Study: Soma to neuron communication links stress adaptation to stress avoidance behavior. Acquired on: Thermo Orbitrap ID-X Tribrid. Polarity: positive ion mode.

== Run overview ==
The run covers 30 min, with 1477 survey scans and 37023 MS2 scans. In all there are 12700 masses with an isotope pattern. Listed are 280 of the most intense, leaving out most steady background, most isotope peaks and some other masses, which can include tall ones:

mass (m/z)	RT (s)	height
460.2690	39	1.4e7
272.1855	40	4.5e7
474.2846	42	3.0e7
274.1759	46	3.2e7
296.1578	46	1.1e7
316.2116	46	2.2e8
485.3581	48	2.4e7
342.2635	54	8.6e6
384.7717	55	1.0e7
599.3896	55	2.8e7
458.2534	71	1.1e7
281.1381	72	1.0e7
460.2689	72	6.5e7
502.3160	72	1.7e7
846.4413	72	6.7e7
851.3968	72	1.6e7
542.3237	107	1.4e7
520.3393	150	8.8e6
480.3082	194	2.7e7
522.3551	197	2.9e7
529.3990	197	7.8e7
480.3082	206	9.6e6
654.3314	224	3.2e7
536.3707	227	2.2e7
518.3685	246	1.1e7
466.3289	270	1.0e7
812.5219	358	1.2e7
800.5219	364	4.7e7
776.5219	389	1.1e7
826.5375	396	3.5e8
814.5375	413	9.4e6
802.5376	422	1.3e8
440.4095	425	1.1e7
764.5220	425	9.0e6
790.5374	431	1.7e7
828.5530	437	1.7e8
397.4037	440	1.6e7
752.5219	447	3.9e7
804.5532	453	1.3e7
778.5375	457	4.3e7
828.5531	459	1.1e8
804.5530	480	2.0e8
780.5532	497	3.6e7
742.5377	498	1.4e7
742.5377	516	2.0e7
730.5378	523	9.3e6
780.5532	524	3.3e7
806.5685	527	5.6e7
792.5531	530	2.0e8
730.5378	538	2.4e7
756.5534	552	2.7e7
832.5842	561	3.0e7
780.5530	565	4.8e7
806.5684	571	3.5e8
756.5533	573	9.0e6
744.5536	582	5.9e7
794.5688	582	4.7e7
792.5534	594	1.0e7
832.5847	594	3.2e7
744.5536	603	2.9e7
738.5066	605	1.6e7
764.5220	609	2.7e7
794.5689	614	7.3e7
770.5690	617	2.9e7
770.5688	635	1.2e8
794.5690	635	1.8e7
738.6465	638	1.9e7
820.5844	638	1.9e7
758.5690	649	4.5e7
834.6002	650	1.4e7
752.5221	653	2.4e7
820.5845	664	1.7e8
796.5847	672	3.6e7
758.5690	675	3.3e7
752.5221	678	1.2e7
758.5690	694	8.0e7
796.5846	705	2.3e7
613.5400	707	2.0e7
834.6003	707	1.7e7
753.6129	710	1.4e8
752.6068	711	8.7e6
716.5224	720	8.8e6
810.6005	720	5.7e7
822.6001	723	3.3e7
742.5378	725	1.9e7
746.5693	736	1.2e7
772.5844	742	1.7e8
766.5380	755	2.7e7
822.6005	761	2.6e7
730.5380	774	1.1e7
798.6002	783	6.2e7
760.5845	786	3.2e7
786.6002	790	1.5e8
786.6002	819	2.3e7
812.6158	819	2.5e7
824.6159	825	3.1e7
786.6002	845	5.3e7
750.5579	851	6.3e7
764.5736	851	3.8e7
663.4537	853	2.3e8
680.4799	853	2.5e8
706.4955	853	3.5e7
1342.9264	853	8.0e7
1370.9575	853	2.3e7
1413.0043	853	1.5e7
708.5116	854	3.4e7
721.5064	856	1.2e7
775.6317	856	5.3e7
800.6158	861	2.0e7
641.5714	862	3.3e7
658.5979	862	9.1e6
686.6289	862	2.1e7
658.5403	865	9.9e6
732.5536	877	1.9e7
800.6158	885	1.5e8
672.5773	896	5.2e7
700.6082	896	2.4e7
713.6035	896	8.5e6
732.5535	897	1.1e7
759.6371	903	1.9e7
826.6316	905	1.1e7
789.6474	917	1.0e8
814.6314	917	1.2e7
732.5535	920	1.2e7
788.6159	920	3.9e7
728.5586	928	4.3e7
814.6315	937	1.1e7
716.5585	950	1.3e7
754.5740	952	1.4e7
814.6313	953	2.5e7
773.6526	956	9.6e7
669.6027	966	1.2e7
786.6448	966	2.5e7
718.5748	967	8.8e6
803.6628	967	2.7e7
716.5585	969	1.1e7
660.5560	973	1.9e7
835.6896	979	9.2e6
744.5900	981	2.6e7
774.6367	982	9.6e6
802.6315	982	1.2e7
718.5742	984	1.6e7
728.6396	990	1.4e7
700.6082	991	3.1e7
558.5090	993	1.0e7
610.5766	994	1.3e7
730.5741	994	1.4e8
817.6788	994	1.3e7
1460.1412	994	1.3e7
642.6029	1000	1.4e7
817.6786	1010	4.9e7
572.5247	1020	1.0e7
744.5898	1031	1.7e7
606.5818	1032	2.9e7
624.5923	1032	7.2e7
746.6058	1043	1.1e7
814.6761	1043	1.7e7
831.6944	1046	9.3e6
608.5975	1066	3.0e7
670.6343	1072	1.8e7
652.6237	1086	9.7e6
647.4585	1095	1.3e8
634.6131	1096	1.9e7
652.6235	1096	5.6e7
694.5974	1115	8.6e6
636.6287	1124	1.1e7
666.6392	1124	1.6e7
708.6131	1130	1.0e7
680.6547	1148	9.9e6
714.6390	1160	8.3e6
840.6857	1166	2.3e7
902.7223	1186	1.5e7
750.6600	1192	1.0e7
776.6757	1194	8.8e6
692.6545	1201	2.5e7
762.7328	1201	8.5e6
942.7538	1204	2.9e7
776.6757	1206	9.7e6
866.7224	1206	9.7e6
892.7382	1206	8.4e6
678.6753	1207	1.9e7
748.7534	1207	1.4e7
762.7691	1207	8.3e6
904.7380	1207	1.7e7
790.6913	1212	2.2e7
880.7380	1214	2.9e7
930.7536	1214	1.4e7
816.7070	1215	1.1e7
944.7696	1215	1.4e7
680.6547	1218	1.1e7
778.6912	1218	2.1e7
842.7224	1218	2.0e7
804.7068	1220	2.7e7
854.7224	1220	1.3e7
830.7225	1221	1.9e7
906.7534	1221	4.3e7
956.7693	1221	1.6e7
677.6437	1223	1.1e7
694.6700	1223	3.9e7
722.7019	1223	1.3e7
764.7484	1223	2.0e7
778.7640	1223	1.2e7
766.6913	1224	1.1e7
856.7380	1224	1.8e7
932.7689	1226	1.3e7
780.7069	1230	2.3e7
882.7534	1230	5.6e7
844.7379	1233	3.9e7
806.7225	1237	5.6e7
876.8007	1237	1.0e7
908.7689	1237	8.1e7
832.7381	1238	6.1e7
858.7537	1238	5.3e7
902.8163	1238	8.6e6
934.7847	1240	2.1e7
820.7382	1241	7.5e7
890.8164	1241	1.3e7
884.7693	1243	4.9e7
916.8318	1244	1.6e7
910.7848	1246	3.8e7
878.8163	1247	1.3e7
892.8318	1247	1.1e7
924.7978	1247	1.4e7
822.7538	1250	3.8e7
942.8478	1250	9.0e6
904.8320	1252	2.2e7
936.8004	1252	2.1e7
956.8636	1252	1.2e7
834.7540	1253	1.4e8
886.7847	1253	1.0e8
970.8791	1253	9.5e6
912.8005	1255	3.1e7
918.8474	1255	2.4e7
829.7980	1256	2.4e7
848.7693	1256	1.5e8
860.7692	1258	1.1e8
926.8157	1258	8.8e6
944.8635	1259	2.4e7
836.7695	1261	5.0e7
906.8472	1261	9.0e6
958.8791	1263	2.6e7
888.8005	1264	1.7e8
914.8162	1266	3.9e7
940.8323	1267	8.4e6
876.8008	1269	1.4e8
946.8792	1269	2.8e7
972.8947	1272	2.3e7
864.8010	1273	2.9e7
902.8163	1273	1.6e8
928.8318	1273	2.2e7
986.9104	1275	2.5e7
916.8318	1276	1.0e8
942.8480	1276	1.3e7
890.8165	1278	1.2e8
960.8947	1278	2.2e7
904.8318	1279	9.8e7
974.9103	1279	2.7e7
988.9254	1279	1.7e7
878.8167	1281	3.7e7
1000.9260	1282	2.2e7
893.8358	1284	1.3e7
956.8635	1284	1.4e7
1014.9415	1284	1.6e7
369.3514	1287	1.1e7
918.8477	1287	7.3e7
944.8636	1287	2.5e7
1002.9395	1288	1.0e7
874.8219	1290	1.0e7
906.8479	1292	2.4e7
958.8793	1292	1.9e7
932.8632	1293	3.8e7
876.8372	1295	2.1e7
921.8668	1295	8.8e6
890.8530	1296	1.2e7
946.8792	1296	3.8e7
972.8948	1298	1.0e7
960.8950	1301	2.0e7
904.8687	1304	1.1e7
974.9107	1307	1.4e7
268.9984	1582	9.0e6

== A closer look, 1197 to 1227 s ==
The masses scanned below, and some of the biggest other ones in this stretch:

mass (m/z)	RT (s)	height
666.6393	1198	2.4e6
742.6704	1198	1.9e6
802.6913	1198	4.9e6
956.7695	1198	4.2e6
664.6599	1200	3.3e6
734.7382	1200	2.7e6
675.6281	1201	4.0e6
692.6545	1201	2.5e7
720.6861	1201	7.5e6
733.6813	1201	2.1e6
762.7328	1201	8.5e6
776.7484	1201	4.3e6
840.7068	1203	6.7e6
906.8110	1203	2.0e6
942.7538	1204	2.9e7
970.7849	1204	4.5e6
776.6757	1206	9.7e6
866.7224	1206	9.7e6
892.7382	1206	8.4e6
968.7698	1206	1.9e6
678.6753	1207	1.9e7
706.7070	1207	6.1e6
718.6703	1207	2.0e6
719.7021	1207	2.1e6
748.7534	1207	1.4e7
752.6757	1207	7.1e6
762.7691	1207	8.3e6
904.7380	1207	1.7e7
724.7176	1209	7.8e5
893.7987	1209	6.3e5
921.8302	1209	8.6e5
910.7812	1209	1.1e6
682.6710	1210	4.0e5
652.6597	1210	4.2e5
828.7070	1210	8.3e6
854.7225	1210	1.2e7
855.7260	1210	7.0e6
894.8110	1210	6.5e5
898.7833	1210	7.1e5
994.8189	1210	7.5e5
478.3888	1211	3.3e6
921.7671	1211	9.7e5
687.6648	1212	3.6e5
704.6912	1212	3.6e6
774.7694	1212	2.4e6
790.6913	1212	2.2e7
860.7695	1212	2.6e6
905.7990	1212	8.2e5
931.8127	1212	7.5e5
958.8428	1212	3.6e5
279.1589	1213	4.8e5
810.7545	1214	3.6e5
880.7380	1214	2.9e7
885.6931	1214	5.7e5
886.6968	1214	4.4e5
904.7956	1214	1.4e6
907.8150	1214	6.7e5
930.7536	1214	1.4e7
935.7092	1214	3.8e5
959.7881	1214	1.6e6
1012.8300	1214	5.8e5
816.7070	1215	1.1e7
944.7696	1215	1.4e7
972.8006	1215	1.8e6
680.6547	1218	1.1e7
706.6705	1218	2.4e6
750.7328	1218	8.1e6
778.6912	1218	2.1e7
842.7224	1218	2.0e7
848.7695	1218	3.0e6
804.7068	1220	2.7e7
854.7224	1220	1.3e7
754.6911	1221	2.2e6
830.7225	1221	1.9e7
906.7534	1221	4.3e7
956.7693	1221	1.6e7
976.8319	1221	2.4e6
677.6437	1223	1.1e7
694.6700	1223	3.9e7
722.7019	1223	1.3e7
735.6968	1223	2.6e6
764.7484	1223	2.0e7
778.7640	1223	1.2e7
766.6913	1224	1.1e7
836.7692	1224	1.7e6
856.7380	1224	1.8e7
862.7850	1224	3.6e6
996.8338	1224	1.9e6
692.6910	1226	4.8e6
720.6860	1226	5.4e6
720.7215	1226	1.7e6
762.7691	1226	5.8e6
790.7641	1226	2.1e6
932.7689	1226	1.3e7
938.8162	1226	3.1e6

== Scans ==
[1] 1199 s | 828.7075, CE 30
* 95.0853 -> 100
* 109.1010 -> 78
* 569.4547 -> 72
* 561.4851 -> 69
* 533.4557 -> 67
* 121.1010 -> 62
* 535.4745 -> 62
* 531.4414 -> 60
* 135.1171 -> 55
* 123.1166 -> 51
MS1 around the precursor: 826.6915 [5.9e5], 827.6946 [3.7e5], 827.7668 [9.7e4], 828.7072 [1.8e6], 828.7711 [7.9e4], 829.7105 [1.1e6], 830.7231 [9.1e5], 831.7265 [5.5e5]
Ion formula C52H94NO6+; adduct and structure open. Class: Glycerolipids.
Annotated peaks:
95.0853: C7H11+
109.1010: C8H13+
121.1010: C9H13+
123.1166: C9H15+
135.1171: C10H15+
533.4557: C34H61O4+
535.4745: C37H61NO+•
561.4851: C36H65O4+
569.4547: C37H61O4+

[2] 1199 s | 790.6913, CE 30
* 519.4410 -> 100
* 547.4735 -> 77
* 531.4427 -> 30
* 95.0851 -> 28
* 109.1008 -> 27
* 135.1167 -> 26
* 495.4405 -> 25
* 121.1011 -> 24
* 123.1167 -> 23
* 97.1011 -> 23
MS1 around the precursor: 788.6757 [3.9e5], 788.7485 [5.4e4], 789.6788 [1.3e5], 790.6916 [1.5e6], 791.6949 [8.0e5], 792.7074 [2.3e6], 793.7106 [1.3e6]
Level 3: TG 46:3 | C49H88O6 | [M+NH4]+. Only the total of carbons and double bonds is known.
Annotated peaks:
95.0851: C7H11+
97.1011: C7H13+
109.1008: C8H13+
121.1011: C9H13+
123.1167: C9H15+
135.1167: C10H15+
495.4405: C31H59O4+
519.4410: C33H59O4+

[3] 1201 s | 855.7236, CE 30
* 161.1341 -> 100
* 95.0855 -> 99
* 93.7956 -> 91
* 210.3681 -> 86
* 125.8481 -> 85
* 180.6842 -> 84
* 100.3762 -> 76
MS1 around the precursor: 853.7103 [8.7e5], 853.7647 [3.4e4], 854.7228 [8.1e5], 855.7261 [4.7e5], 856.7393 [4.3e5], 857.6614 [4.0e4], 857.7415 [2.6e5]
Best ion formula, uncertain: C54H96NO6+. The selected precursor is its M+1 isotope peak.

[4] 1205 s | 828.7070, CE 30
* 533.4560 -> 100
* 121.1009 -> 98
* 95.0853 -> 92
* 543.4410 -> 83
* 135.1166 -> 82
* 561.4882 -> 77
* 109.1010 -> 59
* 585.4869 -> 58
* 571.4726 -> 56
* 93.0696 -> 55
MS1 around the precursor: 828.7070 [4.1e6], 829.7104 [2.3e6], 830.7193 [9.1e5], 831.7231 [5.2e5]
triacylglycerol; TG 49:5; C52H90O6; [M+NH4]+.
Annotated peaks:
93.0696: C7H9+
95.0853: C7H11+
109.1010: C8H13+
121.1009: C9H13+
135.1166: C10H15+
533.4560: C34H61O4+
543.4410: C35H59O4+
561.4882: C36H65O4+
571.4726: C37H63O4+
585.4869: C38H65O4+

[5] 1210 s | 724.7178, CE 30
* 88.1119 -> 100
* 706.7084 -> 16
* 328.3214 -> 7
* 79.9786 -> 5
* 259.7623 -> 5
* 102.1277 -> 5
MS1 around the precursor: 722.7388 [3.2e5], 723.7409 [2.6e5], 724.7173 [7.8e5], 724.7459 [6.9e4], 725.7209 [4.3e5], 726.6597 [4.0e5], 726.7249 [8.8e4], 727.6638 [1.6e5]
Best ion formula, uncertain: C46H94NO4+.
Annotated peaks:
88.1119: C5H14N+
102.1277: C6H16N+
328.3214: C20H42NO2+

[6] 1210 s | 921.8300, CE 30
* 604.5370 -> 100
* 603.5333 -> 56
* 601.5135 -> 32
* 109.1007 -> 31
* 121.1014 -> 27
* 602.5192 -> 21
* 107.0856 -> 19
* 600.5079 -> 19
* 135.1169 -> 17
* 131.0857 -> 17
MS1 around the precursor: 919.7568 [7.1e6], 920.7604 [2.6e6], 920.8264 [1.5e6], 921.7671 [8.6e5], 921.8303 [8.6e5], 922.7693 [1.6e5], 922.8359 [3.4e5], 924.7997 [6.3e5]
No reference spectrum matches. Formula: undetermined. Low-mass fragments fit 135.1169 C10H15+, 131.0857 C10H11+, 109.1007 C8H13+, 107.0856 C8H11+.

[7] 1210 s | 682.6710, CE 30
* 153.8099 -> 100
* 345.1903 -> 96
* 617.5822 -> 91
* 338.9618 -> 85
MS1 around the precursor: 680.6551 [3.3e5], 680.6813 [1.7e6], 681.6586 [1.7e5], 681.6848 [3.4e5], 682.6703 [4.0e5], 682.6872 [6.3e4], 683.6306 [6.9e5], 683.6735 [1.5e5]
Likely inorganic or metal-containing ion.

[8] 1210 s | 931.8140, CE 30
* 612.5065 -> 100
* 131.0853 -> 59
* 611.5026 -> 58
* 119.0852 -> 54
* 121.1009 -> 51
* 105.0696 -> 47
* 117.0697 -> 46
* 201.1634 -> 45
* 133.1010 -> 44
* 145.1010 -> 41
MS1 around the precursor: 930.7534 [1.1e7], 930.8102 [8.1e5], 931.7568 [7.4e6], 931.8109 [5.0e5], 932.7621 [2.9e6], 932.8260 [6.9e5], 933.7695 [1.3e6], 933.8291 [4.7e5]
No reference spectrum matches. Formula: undetermined. Low-mass fragments fit 145.1010 C11H13+, 133.1010 C10H13+, 131.0853 C10H11+, 121.1009 C9H13+, 119.0852 C9H11+, 117.0697 C9H9+, 105.0696 C8H9+. The spectrum may be mixed.

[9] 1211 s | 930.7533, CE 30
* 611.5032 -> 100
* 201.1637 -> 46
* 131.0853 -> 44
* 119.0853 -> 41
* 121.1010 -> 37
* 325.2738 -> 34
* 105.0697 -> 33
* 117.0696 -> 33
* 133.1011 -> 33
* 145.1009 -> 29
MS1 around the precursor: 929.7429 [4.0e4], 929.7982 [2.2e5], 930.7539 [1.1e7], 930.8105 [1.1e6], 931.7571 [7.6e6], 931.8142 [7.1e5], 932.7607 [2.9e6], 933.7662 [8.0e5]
[M+NH4]+ of TG 57:10, C60H96O6 (rule-based lipid annotation).
Annotated peaks:
105.0697: C8H9+
117.0696: C9H9+
119.0853: C9H11+
121.1010: C9H13+
131.0853: C10H11+
133.1011: C10H13+
145.1009: C11H13+
201.1637: C15H21+
325.2738: C20H37O3+
611.5032: C40H67O4+

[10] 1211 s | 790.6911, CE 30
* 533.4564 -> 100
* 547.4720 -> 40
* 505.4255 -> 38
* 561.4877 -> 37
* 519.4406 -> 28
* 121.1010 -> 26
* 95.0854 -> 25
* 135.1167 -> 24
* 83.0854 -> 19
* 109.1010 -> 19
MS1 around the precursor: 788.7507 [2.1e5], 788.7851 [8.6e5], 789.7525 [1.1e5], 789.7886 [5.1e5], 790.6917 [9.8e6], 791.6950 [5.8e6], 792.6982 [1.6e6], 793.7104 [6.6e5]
triacylglycerol; TG 46:3; C49H88O6; [M+NH4]+.
Annotated peaks:
83.0854: C6H11+
95.0854: C7H11+
109.1010: C8H13+
121.1010: C9H13+
135.1167: C10H15+
505.4255: C32H57O4+
519.4406: C33H59O4+
533.4564: C34H61O4+
547.4720: C35H63O4+
561.4877: C36H65O4+

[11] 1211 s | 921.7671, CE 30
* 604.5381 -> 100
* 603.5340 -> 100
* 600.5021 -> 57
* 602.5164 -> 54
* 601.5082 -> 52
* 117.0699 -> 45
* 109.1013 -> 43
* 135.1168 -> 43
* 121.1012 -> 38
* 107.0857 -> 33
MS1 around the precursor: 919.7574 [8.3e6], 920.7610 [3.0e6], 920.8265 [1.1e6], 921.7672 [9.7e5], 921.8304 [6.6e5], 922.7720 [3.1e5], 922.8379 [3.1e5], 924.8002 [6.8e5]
Best ion formula, uncertain: C58H101N2O6+. This ion alone may not settle the call.
Annotated peaks:
107.0857: C8H11+
109.1013: C8H13+
117.0699: C9H9+
121.1012: C9H13+
135.1168: C10H15+
601.5082: C41H65N2O+
602.5164: C41H66N2O+•
603.5340: C39H71O4+

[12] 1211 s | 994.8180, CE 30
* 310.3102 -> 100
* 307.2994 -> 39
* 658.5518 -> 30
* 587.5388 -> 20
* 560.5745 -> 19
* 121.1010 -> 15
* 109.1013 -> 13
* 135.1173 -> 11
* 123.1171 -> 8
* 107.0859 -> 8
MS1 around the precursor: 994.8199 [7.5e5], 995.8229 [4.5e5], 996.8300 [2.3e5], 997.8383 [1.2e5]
C59H113NO8P+; most likely C59H112NO8P as [M+H]+. No structure assigned.
Annotated peaks:
107.0859: C8H11+
109.1013: C8H13+
121.1010: C9H13+
123.1171: C9H15+
135.1173: C10H15+
307.2994: C21H39O+
310.3102: C20H40NO+
560.5745: C38H74NO+
587.5388: C39H71O3+
658.5518: C38H77NO5P+

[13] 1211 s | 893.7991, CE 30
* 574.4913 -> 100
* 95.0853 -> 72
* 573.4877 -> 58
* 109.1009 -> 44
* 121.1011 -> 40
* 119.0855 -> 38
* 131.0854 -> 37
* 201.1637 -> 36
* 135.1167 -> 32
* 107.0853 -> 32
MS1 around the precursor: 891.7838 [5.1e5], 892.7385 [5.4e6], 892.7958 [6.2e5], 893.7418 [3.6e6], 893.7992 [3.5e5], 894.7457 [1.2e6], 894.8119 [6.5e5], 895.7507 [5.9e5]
Best ion formula, uncertain: C55H106NO7+. The selected precursor is its M+1 isotope peak. The spectrum may be mixed.

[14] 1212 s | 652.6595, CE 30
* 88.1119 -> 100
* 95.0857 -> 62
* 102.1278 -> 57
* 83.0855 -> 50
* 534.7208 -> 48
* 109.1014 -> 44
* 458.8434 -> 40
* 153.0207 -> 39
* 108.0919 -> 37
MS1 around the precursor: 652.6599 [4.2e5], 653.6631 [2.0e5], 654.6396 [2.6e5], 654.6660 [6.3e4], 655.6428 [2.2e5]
Best ion formula, uncertain: C42H86NO3+.
Annotated peaks:
83.0855: C6H11+
95.0857: C7H11+
109.1014: C8H13+

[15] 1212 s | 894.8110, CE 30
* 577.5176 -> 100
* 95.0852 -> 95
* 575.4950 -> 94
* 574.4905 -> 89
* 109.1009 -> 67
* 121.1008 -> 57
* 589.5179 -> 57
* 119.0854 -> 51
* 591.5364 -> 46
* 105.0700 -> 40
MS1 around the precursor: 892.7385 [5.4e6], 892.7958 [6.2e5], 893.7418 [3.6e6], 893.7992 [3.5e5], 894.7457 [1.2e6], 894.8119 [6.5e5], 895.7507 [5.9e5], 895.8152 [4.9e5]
Best ion formula, uncertain: C55H108NO7+. The spectrum may be mixed.
Annotated peaks:
95.0852: C7H11+
105.0700: C8H9+
109.1009: C8H13+
119.0854: C9H11+
121.1008: C9H13+
577.5176: C37H69O4+

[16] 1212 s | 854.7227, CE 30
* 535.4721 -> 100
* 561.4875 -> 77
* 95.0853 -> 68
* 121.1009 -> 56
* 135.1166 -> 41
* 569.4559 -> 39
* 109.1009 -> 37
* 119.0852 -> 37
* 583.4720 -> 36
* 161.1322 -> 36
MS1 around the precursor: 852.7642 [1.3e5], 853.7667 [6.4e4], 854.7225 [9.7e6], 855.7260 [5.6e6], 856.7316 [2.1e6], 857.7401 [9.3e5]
[M+NH4]+ of TG 51:6, C54H92O6 (rule-based lipid annotation).
Annotated peaks:
95.0853: C7H11+
109.1009: C8H13+
119.0852: C9H11+
121.1009: C9H13+
135.1166: C10H15+
161.1322: C12H17+
535.4721: C34H63O4+
561.4875: C36H65O4+
569.4559: C37H61O4+
583.4720: C38H63O4+

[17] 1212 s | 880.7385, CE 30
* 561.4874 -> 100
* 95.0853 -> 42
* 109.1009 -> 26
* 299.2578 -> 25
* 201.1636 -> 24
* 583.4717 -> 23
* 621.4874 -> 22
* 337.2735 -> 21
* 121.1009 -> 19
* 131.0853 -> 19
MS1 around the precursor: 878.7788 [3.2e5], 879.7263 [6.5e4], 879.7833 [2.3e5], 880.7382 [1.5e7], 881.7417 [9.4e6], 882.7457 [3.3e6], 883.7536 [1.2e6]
triacylglycerol; TG 53:7; C56H94O6; [M+NH4]+. Only the total of carbons and double bonds is known.
Annotated peaks:
95.0853: C7H11+
109.1009: C8H13+
121.1009: C9H13+
131.0853: C10H11+
201.1636: C15H21+
299.2578: C18H35O3+
337.2735: C21H37O3+
561.4874: C36H65O4+
583.4717: C38H63O4+
621.4874: C41H65O4+

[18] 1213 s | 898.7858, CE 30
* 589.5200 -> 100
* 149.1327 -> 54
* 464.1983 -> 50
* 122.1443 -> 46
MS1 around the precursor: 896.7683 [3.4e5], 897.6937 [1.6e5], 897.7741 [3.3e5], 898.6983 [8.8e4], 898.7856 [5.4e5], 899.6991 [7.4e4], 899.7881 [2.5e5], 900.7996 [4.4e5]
C57H104NO6+; most likely C57H100O6 as [M+NH4]+. No structure assigned.

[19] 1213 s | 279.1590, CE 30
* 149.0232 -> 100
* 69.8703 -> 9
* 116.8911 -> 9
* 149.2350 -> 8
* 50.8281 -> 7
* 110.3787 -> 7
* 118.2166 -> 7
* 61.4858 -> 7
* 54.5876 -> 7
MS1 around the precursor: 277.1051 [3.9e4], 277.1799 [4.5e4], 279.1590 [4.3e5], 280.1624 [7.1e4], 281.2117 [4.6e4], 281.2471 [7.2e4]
Ion formula C16H23O4+; adduct and structure open. A better scan would help confirm this.
Annotated peaks:
149.0232: C8H5O3+
Chance of each structure for C16H22O4 [M+H]+:
Dibutyl phthalate, CCCCOC(=O)c1ccccc1C(=O)OCCCC, p=0.23
Octyl hydrogen phthalate, CCCCCCCCOC(=O)c1ccccc1C(=O)O, p=0.05
Diisobutyl phthalate, CC(C)COC(=O)c1ccccc1C(=O)OCC(C)C, p=0.05
none of these, p=0.67

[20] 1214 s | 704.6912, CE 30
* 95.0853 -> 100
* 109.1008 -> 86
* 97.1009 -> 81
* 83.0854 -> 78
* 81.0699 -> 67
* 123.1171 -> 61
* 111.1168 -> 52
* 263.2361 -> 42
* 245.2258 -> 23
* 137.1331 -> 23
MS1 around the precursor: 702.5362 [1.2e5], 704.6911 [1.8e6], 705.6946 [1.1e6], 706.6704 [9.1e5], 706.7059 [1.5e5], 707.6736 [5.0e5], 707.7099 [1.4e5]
Ion formula C46H90NO3+; adduct and structure open.
Annotated peaks:
81.0699: C6H9+
83.0854: C6H11+
95.0853: C7H11+
97.1009: C7H13+
109.1008: C8H13+
111.1168: C8H15+
123.1171: C9H15+
137.1331: C10H17+
245.2258: C18H29+
263.2361: C18H31O+

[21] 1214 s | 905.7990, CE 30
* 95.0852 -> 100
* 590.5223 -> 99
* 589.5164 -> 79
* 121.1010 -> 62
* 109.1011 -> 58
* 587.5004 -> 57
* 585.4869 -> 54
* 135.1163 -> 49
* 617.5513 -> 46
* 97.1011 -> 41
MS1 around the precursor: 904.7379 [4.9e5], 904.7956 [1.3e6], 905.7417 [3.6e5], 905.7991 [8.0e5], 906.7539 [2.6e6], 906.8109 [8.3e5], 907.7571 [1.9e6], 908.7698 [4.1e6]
Best ion formula, uncertain: C56H106NO7+.

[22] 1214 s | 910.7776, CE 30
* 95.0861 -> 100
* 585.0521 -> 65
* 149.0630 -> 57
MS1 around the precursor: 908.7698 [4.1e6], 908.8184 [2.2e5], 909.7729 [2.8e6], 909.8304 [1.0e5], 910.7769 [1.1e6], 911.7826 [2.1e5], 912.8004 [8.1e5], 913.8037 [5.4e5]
Best ion formula, uncertain: C58H102NO6+. The selected precursor is its M+2 isotope peak.

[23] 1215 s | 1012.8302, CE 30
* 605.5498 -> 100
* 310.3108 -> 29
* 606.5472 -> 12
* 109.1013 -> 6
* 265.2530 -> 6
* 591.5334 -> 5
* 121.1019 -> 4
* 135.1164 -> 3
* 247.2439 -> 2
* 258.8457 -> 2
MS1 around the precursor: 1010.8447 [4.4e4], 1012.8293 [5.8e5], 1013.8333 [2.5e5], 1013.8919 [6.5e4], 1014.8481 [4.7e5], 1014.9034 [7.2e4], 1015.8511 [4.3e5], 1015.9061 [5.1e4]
C59H115NO9P+; most likely C59H114NO9P as [M+H]+. No structure assigned.
Annotated peaks:
109.1013: C8H13+
265.2530: C18H33O+
310.3108: C20H40NO+
591.5334: C38H71O4+
605.5498: C39H73O4+
Chance of each structure for C59H114NO9P [M+H]+:
CCCCCCCCC=CCCCCCCCC(=O)OC(COC(=O)CCCCCCCCCCCCCCCCC)COP(=O)(O)OCCNC(=O)CCCCCCCCCCCCCCCCC, p=0.45
CCCCCCCCC=CCCCCCCCCCCCCCCCC(=O)OC(COC(=O)CCCCCCCCC)COP(=O)(O)OCCNC(=O)CCCCCCCCCCCCCCCCC, p=0.03
none of these, p=0.52

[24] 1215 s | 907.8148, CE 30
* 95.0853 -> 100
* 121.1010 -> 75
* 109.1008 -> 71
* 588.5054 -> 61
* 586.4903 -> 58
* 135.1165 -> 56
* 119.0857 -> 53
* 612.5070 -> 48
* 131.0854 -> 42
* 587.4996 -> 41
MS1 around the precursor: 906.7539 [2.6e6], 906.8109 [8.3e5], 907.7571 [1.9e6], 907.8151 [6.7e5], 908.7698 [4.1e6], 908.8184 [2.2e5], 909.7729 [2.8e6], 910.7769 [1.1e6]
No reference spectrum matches. Formula: undetermined. Low-mass fragments fit 135.1165 C10H15+, 131.0854 C10H11+, 121.1010 C9H13+, 119.0857 C9H11+, 109.1008 C8H13+, 95.0853 C7H11+. The spectrum may be mixed.

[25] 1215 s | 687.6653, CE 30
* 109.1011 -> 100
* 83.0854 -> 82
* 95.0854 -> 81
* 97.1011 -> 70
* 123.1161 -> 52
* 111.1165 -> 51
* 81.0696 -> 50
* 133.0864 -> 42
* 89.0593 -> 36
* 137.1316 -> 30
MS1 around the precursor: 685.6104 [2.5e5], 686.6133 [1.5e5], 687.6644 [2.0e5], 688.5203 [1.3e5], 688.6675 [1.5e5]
C46H87O3+; most likely C46H86O3 as [M+H]+. No structure assigned.
Annotated peaks:
81.0696: C6H9+
83.0854: C6H11+
95.0854: C7H11+
97.1011: C7H13+
109.1011: C8H13+
111.1165: C8H15+
123.1161: C9H15+
137.1316: C10H17+

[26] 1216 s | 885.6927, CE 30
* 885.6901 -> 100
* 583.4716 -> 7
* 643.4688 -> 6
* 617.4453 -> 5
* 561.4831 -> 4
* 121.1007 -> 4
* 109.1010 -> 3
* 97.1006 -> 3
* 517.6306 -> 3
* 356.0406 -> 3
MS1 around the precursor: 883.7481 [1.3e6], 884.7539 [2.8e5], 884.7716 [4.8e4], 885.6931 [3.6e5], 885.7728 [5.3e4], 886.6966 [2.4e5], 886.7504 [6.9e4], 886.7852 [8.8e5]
Comes out with scan 17, and the two masses fit one molecule, C56H94O6, as [M+NH4]+ there and [M+Na]+ here. So this ion is probably C56H94NaO6+.
Annotated peaks:
97.1006: C7H13+
109.1010: C8H13+
121.1007: C9H13+
561.4831: C34H66NaO4+
583.4716: C38H63O4+
643.4688: C41H64NaO4+
885.6901: C56H94NaO6+ (precursor)

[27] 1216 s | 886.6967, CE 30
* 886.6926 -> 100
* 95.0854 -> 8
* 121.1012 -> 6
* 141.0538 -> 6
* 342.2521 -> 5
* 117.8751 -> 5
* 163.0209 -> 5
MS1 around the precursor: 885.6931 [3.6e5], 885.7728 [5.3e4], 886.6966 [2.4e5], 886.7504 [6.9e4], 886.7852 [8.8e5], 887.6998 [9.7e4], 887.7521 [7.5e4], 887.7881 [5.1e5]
Best ion formula, uncertain: C56H94NaO6+. The spectrum may be mixed.

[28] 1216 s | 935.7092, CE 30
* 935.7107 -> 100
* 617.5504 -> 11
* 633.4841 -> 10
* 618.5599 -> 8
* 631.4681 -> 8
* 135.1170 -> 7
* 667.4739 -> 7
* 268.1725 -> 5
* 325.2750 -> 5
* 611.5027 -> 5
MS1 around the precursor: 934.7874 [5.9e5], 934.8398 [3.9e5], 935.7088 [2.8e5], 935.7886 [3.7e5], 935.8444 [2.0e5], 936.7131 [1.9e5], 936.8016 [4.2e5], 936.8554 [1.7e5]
Appears at about the same time as scan 9, and the two masses fit one molecule, C60H96O6, as [M+NH4]+ there and [M+Na]+ here. The ion is then C60H96NaO6+.

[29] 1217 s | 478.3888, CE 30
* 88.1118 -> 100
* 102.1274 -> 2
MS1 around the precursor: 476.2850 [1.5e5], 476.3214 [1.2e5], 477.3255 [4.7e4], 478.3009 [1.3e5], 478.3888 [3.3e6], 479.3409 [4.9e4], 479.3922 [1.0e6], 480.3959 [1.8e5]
Ion formula C29H52NO4+; adduct and structure open.
Annotated peaks:
88.1118: C5H14N+

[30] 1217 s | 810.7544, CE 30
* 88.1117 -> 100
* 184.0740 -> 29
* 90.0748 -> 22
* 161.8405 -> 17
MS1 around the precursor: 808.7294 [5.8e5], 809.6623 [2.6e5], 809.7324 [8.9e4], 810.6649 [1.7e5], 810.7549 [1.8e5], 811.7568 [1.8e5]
Best ion formula, uncertain: C50H100NO6+.

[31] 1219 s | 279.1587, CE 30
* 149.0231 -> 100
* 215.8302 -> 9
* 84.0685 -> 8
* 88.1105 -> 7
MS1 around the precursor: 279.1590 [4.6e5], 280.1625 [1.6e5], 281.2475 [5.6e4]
C16H23O4+; most likely C16H22O4 as [M+H]+. No structure assigned. Class: Benzene and substituted derivatives.
Annotated peaks:
149.0231: C8H5O3+
Chance of each structure for C16H22O4 [M+H]+:
Dibutyl phthalate, CCCCOC(=O)c1ccccc1C(=O)OCCCC, p=0.26
Octyl hydrogen phthalate, CCCCCCCCOC(=O)c1ccccc1C(=O)O, p=0.05
Diisobutyl phthalate, CC(C)COC(=O)c1ccccc1C(=O)OCC(C)C, p=0.05
none of these, p=0.64

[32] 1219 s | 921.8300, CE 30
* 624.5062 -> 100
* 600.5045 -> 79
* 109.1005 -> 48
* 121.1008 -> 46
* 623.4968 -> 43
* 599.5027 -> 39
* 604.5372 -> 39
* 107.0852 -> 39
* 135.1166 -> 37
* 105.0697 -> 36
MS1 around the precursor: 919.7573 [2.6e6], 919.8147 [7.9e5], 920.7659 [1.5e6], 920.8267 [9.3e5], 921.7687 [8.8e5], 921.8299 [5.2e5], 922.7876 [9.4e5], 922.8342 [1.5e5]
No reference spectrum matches. Formula: undetermined. Low-mass fragments fit 135.1166 C10H15+, 121.1008 C9H13+, 109.1005 C8H13+, 107.0852 C8H11+, 105.0697 C8H9+. The spectrum may be mixed.

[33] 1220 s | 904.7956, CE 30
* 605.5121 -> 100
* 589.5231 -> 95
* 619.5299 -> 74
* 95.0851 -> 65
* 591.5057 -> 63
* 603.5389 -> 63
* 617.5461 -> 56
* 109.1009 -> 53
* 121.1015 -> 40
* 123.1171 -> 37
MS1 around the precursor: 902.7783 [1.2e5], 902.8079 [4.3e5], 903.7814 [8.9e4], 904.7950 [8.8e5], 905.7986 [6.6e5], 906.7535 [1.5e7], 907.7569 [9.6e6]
Ion formula C56H106NO7+; adduct and structure open.
Annotated peaks:
95.0851: C7H11+
109.1009: C8H13+
121.1015: C9H13+
123.1171: C9H15+
605.5121: C38H69O5+
619.5299: C39H71O5+

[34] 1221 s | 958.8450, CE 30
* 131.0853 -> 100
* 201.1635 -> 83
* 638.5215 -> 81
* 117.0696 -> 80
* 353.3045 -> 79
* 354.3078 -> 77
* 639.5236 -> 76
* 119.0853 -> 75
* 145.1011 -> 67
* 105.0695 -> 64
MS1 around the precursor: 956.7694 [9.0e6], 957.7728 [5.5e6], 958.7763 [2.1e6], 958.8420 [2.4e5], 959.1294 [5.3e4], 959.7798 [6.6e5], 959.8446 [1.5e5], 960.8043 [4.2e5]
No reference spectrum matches. Formula: undetermined. Low-mass fragments fit 145.1011 C11H13+, 131.0853 C10H11+, 119.0853 C9H11+, 117.0696 C9H9+, 105.0695 C8H9+. The spectrum may be mixed.

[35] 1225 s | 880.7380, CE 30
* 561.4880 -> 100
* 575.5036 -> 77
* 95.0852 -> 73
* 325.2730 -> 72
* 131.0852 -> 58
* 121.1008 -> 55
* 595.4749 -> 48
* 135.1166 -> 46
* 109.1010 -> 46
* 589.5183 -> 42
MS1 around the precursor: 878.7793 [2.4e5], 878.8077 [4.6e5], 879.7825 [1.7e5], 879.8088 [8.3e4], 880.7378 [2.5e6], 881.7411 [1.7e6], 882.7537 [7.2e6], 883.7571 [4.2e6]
Best ion formula, uncertain: C56H98NO6+.
Annotated peaks:
95.0852: C7H11+
109.1010: C8H13+
121.1008: C9H13+
131.0852: C10H11+
135.1166: C10H15+
325.2730: C20H37O3+
561.4880: C36H65O4+
575.5036: C37H67O4+
589.5183: C38H69O4+

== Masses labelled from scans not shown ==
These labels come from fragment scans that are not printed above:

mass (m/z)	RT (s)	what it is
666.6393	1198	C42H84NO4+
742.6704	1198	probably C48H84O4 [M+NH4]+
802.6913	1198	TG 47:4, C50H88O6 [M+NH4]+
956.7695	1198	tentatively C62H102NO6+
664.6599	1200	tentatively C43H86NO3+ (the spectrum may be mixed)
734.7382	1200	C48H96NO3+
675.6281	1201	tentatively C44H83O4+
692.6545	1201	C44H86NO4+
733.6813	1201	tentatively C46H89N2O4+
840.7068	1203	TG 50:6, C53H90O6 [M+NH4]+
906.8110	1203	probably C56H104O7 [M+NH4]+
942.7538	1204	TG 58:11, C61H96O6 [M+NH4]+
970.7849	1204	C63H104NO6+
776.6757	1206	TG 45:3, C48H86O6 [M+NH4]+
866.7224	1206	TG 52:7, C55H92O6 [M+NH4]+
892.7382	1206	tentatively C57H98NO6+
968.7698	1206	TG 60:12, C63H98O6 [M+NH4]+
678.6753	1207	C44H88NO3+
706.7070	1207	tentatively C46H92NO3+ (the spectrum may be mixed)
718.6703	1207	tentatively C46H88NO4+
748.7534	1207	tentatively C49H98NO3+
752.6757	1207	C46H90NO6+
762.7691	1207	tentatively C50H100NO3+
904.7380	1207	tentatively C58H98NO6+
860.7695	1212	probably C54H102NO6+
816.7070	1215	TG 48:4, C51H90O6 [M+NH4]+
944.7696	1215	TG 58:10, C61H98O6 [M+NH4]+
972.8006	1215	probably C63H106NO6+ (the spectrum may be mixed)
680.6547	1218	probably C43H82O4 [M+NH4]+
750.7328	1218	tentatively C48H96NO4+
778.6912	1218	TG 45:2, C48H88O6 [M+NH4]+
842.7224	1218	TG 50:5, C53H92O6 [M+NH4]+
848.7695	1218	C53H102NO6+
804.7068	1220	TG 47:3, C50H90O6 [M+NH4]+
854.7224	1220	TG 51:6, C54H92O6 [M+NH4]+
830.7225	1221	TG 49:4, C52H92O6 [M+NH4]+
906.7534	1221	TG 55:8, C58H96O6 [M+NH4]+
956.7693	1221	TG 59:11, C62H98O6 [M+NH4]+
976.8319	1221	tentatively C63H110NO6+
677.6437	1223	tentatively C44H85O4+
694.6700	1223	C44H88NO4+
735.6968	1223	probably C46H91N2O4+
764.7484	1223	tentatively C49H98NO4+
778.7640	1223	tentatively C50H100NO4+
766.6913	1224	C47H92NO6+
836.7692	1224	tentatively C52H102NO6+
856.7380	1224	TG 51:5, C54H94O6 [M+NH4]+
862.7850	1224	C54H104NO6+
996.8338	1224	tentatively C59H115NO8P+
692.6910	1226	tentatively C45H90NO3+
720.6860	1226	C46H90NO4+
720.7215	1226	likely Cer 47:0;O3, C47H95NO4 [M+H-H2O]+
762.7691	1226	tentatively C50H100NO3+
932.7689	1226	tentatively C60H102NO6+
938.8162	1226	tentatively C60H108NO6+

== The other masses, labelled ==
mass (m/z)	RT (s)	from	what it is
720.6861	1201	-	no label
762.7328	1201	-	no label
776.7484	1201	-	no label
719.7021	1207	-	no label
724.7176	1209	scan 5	tentatively C46H94NO4+
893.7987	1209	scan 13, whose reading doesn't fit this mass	no label
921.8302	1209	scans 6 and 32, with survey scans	probably an isotope peak of 920.8260
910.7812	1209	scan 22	perhaps an isotope peak of C58H102NO6+
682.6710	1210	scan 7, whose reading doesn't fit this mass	no label
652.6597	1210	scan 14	tentatively C42H86NO3+
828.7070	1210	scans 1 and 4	TG 49:5, C52H90O6 [M+NH4]+
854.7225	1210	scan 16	TG 51:6, C54H92O6 [M+NH4]+
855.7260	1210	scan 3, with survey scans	probably an isotope peak of 854.7225
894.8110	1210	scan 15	tentatively C55H108NO7+ (the spectrum may be mixed)
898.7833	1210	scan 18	probably C57H100O6 [M+NH4]+
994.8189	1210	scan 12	probably C59H112NO8P [M+H]+
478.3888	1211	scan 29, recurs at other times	C29H52NO4+ (perhaps background, or a peak's tail)
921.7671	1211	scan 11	tentatively C58H101N2O6+
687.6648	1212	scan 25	probably C46H86O3 [M+H]+
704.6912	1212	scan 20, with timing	probably [M+NH4]+ of the molecule that gives 687.6648 (C46H86O3)
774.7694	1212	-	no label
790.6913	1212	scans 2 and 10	TG 46:3, C49H88O6 [M+NH4]+
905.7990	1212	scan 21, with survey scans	probably an isotope peak of 904.7956
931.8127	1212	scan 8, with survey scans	probably an isotope peak of 930.8108
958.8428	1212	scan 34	no label
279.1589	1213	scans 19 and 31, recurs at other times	probably C16H22O4 [M+H]+ (perhaps background, or a peak's tail)
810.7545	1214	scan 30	tentatively C50H100NO6+
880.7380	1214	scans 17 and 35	TG 53:7, C56H94O6 [M+NH4]+
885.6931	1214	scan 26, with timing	probably [M+Na]+ of the molecule that gives 880.7380 (TG 53:7)
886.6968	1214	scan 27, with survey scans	probably an isotope peak of 885.6931
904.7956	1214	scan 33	C56H106NO7+
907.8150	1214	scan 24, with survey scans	probably an isotope peak of 906.8099
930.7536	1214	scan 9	TG 57:10, C60H96O6 [M+NH4]+
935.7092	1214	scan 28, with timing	probably [M+Na]+ of the molecule that gives 930.7536 (TG 57:10)
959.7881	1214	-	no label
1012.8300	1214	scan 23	probably C59H114NO9P [M+H]+
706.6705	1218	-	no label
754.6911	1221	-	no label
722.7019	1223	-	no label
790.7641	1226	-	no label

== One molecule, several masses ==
- At 1212 s, 2 masses probably come from one molecule, C46H86O3: 687.6648 [M+H]+ and 704.6912 [M+NH4]+.
- At 1214 s, 2 masses probably come from one molecule, TG 53:7 (C56H94O6): 880.7380 [M+NH4]+ and 885.6931 [M+Na]+.
- At 1214 s, 2 masses probably come from one molecule, TG 57:10 (C60H96O6): 930.7536 [M+NH4]+ and 935.7092 [M+Na]+.